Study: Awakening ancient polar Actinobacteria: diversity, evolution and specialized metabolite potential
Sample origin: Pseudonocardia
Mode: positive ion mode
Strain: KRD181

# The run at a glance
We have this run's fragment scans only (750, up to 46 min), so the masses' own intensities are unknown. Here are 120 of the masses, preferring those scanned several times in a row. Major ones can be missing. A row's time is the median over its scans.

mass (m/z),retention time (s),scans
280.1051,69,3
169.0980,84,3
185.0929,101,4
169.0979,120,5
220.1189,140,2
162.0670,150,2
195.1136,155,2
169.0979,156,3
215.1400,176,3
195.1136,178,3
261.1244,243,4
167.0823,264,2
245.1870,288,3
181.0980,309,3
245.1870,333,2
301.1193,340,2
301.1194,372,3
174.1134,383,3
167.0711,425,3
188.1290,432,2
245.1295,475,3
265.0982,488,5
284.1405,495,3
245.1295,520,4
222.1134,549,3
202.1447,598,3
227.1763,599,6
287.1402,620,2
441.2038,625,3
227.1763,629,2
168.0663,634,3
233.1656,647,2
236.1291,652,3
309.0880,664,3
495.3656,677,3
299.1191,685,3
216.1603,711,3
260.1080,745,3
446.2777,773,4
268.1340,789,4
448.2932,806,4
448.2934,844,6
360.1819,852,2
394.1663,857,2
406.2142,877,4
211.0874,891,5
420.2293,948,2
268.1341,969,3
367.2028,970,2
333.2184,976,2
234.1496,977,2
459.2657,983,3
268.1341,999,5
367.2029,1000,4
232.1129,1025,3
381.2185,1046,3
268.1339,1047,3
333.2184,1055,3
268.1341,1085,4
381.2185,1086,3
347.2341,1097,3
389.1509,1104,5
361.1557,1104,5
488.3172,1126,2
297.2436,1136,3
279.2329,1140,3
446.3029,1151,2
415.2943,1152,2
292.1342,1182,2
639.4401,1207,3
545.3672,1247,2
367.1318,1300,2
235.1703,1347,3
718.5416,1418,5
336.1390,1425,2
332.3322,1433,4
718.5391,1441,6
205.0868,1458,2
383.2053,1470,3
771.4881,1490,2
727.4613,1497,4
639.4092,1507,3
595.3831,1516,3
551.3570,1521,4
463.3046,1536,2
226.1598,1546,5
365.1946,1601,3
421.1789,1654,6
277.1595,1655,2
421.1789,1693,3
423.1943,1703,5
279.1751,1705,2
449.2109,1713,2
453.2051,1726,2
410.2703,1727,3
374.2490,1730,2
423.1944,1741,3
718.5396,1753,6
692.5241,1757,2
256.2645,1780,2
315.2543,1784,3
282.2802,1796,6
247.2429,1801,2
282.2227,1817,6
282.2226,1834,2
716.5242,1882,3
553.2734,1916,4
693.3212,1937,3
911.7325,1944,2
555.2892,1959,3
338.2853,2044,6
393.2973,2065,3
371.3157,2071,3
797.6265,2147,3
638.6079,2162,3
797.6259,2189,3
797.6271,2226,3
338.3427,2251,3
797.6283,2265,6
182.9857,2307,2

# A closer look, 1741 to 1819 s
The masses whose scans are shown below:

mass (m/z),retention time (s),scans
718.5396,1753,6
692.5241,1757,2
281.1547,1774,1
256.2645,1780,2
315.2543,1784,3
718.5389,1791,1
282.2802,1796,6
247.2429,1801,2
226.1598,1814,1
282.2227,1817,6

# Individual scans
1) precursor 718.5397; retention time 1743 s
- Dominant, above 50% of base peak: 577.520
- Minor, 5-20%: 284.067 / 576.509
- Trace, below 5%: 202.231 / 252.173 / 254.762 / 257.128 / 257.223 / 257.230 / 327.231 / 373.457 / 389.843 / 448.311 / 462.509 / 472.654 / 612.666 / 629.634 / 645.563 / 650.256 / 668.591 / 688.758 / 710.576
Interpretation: Lipid: PE 34:1 (C39H76NO8P, [M+H]+). Sum composition; the individual chains are not resolved.
Fragment ions:
577.520 C37H69O4+

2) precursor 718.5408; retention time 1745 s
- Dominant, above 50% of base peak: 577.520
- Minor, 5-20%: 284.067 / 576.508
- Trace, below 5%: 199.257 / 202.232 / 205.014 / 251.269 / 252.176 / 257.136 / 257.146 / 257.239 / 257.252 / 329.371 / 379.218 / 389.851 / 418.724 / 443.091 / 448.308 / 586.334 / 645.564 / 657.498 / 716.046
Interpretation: Lipid: PE 34:1 (C39H76NO8P, [M+H]+).
Fragment ions:
577.520 C37H69O4+

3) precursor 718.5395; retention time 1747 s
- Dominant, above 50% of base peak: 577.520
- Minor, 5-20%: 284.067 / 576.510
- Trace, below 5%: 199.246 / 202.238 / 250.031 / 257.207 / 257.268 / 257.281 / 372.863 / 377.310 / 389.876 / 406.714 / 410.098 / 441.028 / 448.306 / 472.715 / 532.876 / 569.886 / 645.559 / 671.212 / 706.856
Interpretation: PE 34:1, C39H76NO8P, [M+H]+; phosphatidylethanolamine by its class-specific fragments. Sum composition; the individual chains are not resolved.
Fragment ions:
577.520 C37H69O4+

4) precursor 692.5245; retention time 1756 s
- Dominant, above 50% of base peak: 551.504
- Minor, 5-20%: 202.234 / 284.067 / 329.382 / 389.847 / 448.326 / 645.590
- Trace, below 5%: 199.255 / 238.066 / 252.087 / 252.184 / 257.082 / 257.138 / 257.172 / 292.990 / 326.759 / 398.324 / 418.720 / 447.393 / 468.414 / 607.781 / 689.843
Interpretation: Lipid: PE 32:0 (C37H74NO8P, [M+H]+).
Fragment ions:
551.504 C35H67O4+

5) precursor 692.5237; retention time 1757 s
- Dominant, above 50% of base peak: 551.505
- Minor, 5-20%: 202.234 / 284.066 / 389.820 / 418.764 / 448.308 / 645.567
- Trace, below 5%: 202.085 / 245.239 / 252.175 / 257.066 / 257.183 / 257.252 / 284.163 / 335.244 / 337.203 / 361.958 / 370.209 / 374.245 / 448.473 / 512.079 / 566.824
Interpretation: [M+H]+ of PE 32:0, C37H74NO8P (rule-based lipid annotation).
Fragment ions:
551.505 C35H67O4+

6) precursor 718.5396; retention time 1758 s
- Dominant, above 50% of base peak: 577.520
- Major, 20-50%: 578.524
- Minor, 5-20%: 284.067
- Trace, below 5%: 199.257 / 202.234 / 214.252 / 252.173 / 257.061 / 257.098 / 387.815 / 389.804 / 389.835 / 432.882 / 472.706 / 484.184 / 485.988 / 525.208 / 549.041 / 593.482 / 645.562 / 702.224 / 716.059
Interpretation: Fragments are those of a phosphatidylethanolamine. Mass fits PE 34:1, C39H76NO8P, as [M+H]+. Sum composition; the individual chains are not resolved.
Fragment ions:
577.520 C37H69O4+

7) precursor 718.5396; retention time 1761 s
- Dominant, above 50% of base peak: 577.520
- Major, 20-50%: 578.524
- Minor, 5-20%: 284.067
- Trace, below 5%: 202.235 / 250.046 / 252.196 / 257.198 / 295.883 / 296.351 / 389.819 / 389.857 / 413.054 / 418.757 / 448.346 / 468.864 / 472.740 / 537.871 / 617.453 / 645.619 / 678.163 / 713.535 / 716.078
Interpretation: [M+H]+ of PE 34:1, C39H76NO8P (rule-based lipid annotation). Sum composition; the individual chains are not resolved.
Fragment ions:
577.520 C37H69O4+

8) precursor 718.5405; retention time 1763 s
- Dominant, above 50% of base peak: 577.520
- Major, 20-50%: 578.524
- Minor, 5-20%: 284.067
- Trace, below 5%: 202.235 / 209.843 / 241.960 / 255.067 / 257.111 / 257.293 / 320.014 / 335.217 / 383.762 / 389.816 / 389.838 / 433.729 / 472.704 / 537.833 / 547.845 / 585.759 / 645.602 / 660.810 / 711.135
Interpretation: [M+H]+ of PE 34:1, C39H76NO8P (rule-based lipid annotation). Sum composition; the individual chains are not resolved.
Fragment ions:
577.520 C37H69O4+

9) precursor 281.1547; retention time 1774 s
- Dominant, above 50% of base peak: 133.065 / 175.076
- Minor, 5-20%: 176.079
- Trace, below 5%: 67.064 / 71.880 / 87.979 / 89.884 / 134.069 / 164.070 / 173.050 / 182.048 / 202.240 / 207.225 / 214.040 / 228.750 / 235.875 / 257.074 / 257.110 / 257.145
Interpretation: Formula candidates: C19H21O2+, score 0.86. If C19H21O2+: peaks explained: 175.076 C11H11O2+, 133.065 C9H9O+.

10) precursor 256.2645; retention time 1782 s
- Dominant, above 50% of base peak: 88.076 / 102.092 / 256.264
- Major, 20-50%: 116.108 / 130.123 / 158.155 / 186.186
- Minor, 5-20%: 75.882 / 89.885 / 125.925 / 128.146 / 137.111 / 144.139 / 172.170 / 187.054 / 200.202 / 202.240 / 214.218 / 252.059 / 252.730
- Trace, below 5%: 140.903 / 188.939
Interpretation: [M+H]+ of C16H33NO; probably amylamine-C11:0, CCCCCCCCCCC(=O)NCCCCC or a near isomer.
Fragment ions:
256.264 C16H34NO+ (precursor)
214.218 C13H28NO+
200.202 C12H26NO+
186.186 C11H24NO+
172.170 C10H22NO+
158.155 C9H20NO+
144.139 C8H18NO+
130.123 C7H16NO+
116.108 C6H14NO+
102.092 C5H12NO+
88.076 C4H10NO+

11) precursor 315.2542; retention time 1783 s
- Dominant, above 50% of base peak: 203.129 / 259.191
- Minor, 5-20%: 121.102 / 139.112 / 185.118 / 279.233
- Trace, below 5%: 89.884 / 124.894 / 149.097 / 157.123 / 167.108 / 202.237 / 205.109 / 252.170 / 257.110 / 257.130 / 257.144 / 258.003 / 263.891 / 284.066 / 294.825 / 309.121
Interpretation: Likely Dibutyl sebacate, CCCCOC(=O)CCCCCCCCC(=O)OCCCC (C18H34O4, [M+H]+).
Chance of each structure for C18H34O4 [M+H]+:
0.84 Dibutyl sebacate, CCCCOC(=O)CCCCCCCCC(=O)OCCCC
0.16 not listed
Fragment ions:
279.233 C18H31O2+
259.191 C14H27O4+ (*OC(=O)CCCCCCCCC(=O)OCCCC)
203.129 C10H19O4+
185.118 C10H17O3+
149.097 C10H13O+
139.112 C9H15O+
121.102 C9H13+

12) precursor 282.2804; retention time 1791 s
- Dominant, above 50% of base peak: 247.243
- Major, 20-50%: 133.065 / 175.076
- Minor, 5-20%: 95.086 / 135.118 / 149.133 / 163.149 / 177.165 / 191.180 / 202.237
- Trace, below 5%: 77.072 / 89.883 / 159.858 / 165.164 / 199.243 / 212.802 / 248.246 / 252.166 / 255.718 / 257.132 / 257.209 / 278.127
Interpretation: Ion formula C18H36NO+; adduct and structure open.
Fragment ions:
247.243 C18H31+
149.133 C11H17+
135.118 C10H15+
95.086 C7H11+

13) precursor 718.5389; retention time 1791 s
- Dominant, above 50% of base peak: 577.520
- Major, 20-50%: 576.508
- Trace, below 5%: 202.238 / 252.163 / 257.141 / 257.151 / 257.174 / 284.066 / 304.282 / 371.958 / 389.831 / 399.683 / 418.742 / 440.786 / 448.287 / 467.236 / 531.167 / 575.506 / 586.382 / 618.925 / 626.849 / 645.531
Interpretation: [M+H]+ of PE 34:1, C39H76NO8P (rule-based lipid annotation). Sum composition; the individual chains are not resolved.
Fragment ions:
577.520 C37H69O4+

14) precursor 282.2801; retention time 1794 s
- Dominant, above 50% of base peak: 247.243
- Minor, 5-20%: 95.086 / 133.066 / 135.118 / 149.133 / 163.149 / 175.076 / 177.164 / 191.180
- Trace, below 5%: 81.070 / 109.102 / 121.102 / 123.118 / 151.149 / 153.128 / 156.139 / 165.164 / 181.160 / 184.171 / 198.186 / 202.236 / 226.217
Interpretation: Ion formula C18H36NO+; adduct and structure open.
Fragment ions:
247.243 C18H31+
149.133 C11H17+
135.118 C10H15+
121.102 C9H13+
95.086 C7H11+

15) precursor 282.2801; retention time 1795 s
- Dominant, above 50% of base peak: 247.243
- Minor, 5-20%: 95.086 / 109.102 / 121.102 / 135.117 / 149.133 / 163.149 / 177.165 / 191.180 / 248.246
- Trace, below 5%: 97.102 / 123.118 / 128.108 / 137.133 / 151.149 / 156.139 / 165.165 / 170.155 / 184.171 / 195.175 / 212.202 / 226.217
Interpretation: Ion formula C18H36NO+; adduct and structure open. Likely class: Fatty Acyls.
Fragment ions:
247.243 C18H31+
149.133 C11H17+
135.117 C10H15+
121.102 C9H13+
109.102 C8H13+
95.086 C7H11+

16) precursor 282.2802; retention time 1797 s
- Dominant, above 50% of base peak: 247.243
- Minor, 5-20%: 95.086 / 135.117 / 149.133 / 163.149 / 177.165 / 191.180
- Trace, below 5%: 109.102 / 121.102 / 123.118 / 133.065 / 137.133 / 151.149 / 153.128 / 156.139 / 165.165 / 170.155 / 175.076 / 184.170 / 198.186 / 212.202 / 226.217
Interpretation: Ion formula C18H36NO+; adduct and structure open.
Fragment ions:
247.243 C18H31+
151.149 C11H19+
149.133 C11H17+
135.117 C10H15+
121.102 C9H13+
109.102 C8H13+
95.086 C7H11+

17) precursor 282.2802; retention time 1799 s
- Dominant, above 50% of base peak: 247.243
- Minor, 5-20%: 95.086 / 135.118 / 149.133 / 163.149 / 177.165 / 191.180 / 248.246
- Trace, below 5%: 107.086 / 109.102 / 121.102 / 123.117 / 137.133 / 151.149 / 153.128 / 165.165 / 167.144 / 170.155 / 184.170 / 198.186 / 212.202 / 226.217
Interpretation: Ion formula C18H36NO+; adduct and structure open.
Fragment ions:
247.243 C18H31+
151.149 C11H19+
149.133 C11H17+
135.118 C10H15+
121.102 C9H13+
109.102 C8H13+
95.086 C7H11+

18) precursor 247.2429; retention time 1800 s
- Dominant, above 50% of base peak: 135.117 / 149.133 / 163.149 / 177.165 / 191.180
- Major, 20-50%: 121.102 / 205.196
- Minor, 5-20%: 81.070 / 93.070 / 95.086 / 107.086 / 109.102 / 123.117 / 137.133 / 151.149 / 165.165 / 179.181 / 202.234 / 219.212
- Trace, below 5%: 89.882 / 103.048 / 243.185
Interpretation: Ion formula C18H31+; adduct and structure open. Possibly formed in the source.
Fragment ions:
219.212 C16H27+
205.196 C15H25+
191.180 C14H23+
177.165 C13H21+
165.165 C12H21+
163.149 C12H19+
151.149 C11H19+
149.133 C11H17+
137.133 C10H17+
135.117 C10H15+
123.117 C9H15+
121.102 C9H13+
109.102 C8H13+
107.086 C8H11+
95.086 C7H11+
93.070 C7H9+
81.070 C6H9+

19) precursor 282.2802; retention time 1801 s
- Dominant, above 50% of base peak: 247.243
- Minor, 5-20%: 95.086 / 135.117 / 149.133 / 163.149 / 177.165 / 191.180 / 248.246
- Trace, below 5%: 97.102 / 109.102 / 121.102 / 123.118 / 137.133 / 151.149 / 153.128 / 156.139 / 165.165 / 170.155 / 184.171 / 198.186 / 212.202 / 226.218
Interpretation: Ion formula C18H36NO+; adduct and structure open.
Fragment ions:
247.243 C18H31+
151.149 C11H19+
149.133 C11H17+
135.117 C10H15+
121.102 C9H13+
109.102 C8H13+
95.086 C7H11+

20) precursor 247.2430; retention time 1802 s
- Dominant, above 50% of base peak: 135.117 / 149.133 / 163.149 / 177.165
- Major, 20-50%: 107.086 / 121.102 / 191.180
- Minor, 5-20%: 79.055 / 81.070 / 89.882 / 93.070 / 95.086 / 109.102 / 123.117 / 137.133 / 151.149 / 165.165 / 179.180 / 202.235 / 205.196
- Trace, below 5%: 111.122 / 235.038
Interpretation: Ion formula C18H31+; adduct and structure open. Possibly formed in the source.
Fragment ions:
205.196 C15H25+
191.180 C14H23+
179.180 C13H23+
177.165 C13H21+
165.165 C12H21+
163.149 C12H19+
151.149 C11H19+
149.133 C11H17+
137.133 C10H17+
135.117 C10H15+
123.117 C9H15+
121.102 C9H13+
109.102 C8H13+
107.086 C8H11+
95.086 C7H11+
93.070 C7H9+
81.070 C6H9+
79.055 C6H7+

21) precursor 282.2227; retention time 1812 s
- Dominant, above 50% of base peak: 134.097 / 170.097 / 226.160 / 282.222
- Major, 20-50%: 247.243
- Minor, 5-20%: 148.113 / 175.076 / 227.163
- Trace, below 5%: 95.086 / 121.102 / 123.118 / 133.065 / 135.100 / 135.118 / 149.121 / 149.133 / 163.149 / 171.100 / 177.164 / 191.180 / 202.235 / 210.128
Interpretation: Ion C20H28N+, likely [M+H]+ of C20H27N; structure open. Likely class: Benzene and substituted derivatives.
Chance of each structure for C20H27N [M+H]+:
0.29 DBDPA, CC(C)(C)c1ccc(Nc2ccc(C(C)(C)C)cc2)cc1
0.71 not listed
Fragment ions:
282.222 C20H28N+ (precursor)
226.160 C16H20N+
210.128 C15H16N+
170.097 C12H12N+
149.133 C11H17+
148.113 C10H14N+
134.097 C9H12N+

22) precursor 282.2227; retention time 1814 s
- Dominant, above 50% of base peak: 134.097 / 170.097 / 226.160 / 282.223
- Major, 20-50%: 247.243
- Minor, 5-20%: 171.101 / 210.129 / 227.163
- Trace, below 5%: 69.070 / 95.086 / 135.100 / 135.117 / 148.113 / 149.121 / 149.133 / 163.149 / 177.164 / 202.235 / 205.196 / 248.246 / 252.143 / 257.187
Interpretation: Ion C20H28N+, likely [M+H]+ of C20H27N; structure open.
Chance of each structure for C20H27N [M+H]+:
0.29 DBDPA, CC(C)(C)c1ccc(Nc2ccc(C(C)(C)C)cc2)cc1
0.71 not listed
Fragment ions:
282.223 C20H28N+ (precursor)
226.160 C16H20N+
210.129 C15H16N+
170.097 C12H12N+
148.113 C10H14N+
134.097 C9H12N+

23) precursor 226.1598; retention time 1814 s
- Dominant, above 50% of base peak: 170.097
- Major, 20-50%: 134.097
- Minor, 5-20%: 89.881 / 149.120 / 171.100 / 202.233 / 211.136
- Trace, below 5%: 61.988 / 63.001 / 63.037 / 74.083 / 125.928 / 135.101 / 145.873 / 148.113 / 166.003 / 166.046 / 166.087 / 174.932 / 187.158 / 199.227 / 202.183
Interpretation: Ion formula probably C16H20N+. This scan alone may not settle the call.
Fragment ions:
170.097 C12H12N+
134.097 C9H12N+

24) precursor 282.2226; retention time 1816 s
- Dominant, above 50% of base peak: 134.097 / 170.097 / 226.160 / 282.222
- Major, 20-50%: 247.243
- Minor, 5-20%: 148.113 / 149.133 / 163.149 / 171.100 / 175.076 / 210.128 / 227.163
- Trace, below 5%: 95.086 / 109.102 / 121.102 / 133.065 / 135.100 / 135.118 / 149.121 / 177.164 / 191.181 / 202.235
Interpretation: Ion C20H28N+, likely [M+H]+ of C20H27N; structure open.
Chance of each structure for C20H27N [M+H]+:
0.29 DBDPA, CC(C)(C)c1ccc(Nc2ccc(C(C)(C)C)cc2)cc1
0.71 not listed
Fragment ions:
282.222 C20H28N+ (precursor)
226.160 C16H20N+
210.128 C15H16N+
177.164 C13H21+
170.097 C12H12N+
163.149 C12H19+
149.133 C11H17+
148.113 C10H14N+
134.097 C9H12N+

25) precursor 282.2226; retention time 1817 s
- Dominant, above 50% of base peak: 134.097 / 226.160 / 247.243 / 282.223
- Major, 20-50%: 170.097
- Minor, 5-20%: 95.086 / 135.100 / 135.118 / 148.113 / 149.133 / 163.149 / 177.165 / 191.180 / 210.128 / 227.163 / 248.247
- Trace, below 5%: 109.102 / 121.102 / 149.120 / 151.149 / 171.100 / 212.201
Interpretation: Ion C20H28N+, likely [M+H]+ of C20H27N; structure open.
Chance of each structure for C20H27N [M+H]+:
0.28 DBDPA, CC(C)(C)c1ccc(Nc2ccc(C(C)(C)C)cc2)cc1
0.72 not listed
Fragment ions:
282.223 C20H28N+ (precursor)
226.160 C16H20N+
210.128 C15H16N+
191.180 C14H23+
177.165 C13H21+
170.097 C12H12N+
163.149 C12H19+
149.133 C11H17+
148.113 C10H14N+
135.118 C10H15+
134.097 C9H12N+
109.102 C8H13+
95.086 C7H11+

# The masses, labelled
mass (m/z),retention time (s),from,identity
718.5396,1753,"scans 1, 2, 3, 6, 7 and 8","PE 34:1, C39H76NO8P [M+H]+"
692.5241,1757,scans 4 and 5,"PE 32:0, C37H74NO8P [M+H]+"
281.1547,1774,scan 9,unlabelled
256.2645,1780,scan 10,"likely amylamine-C11:0 or an isomer, C16H33NO [M+H]+"
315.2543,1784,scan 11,"likely Dibutyl sebacate, C18H34O4 [M+H]+, usually a lab contaminant"
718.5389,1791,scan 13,"PE 34:1, C39H76NO8P [M+H]+"
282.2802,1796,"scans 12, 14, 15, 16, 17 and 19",C18H36NO+
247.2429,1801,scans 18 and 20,C18H31+
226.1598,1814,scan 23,tentatively C16H20N+
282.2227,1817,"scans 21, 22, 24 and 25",probably C20H27N [M+H]+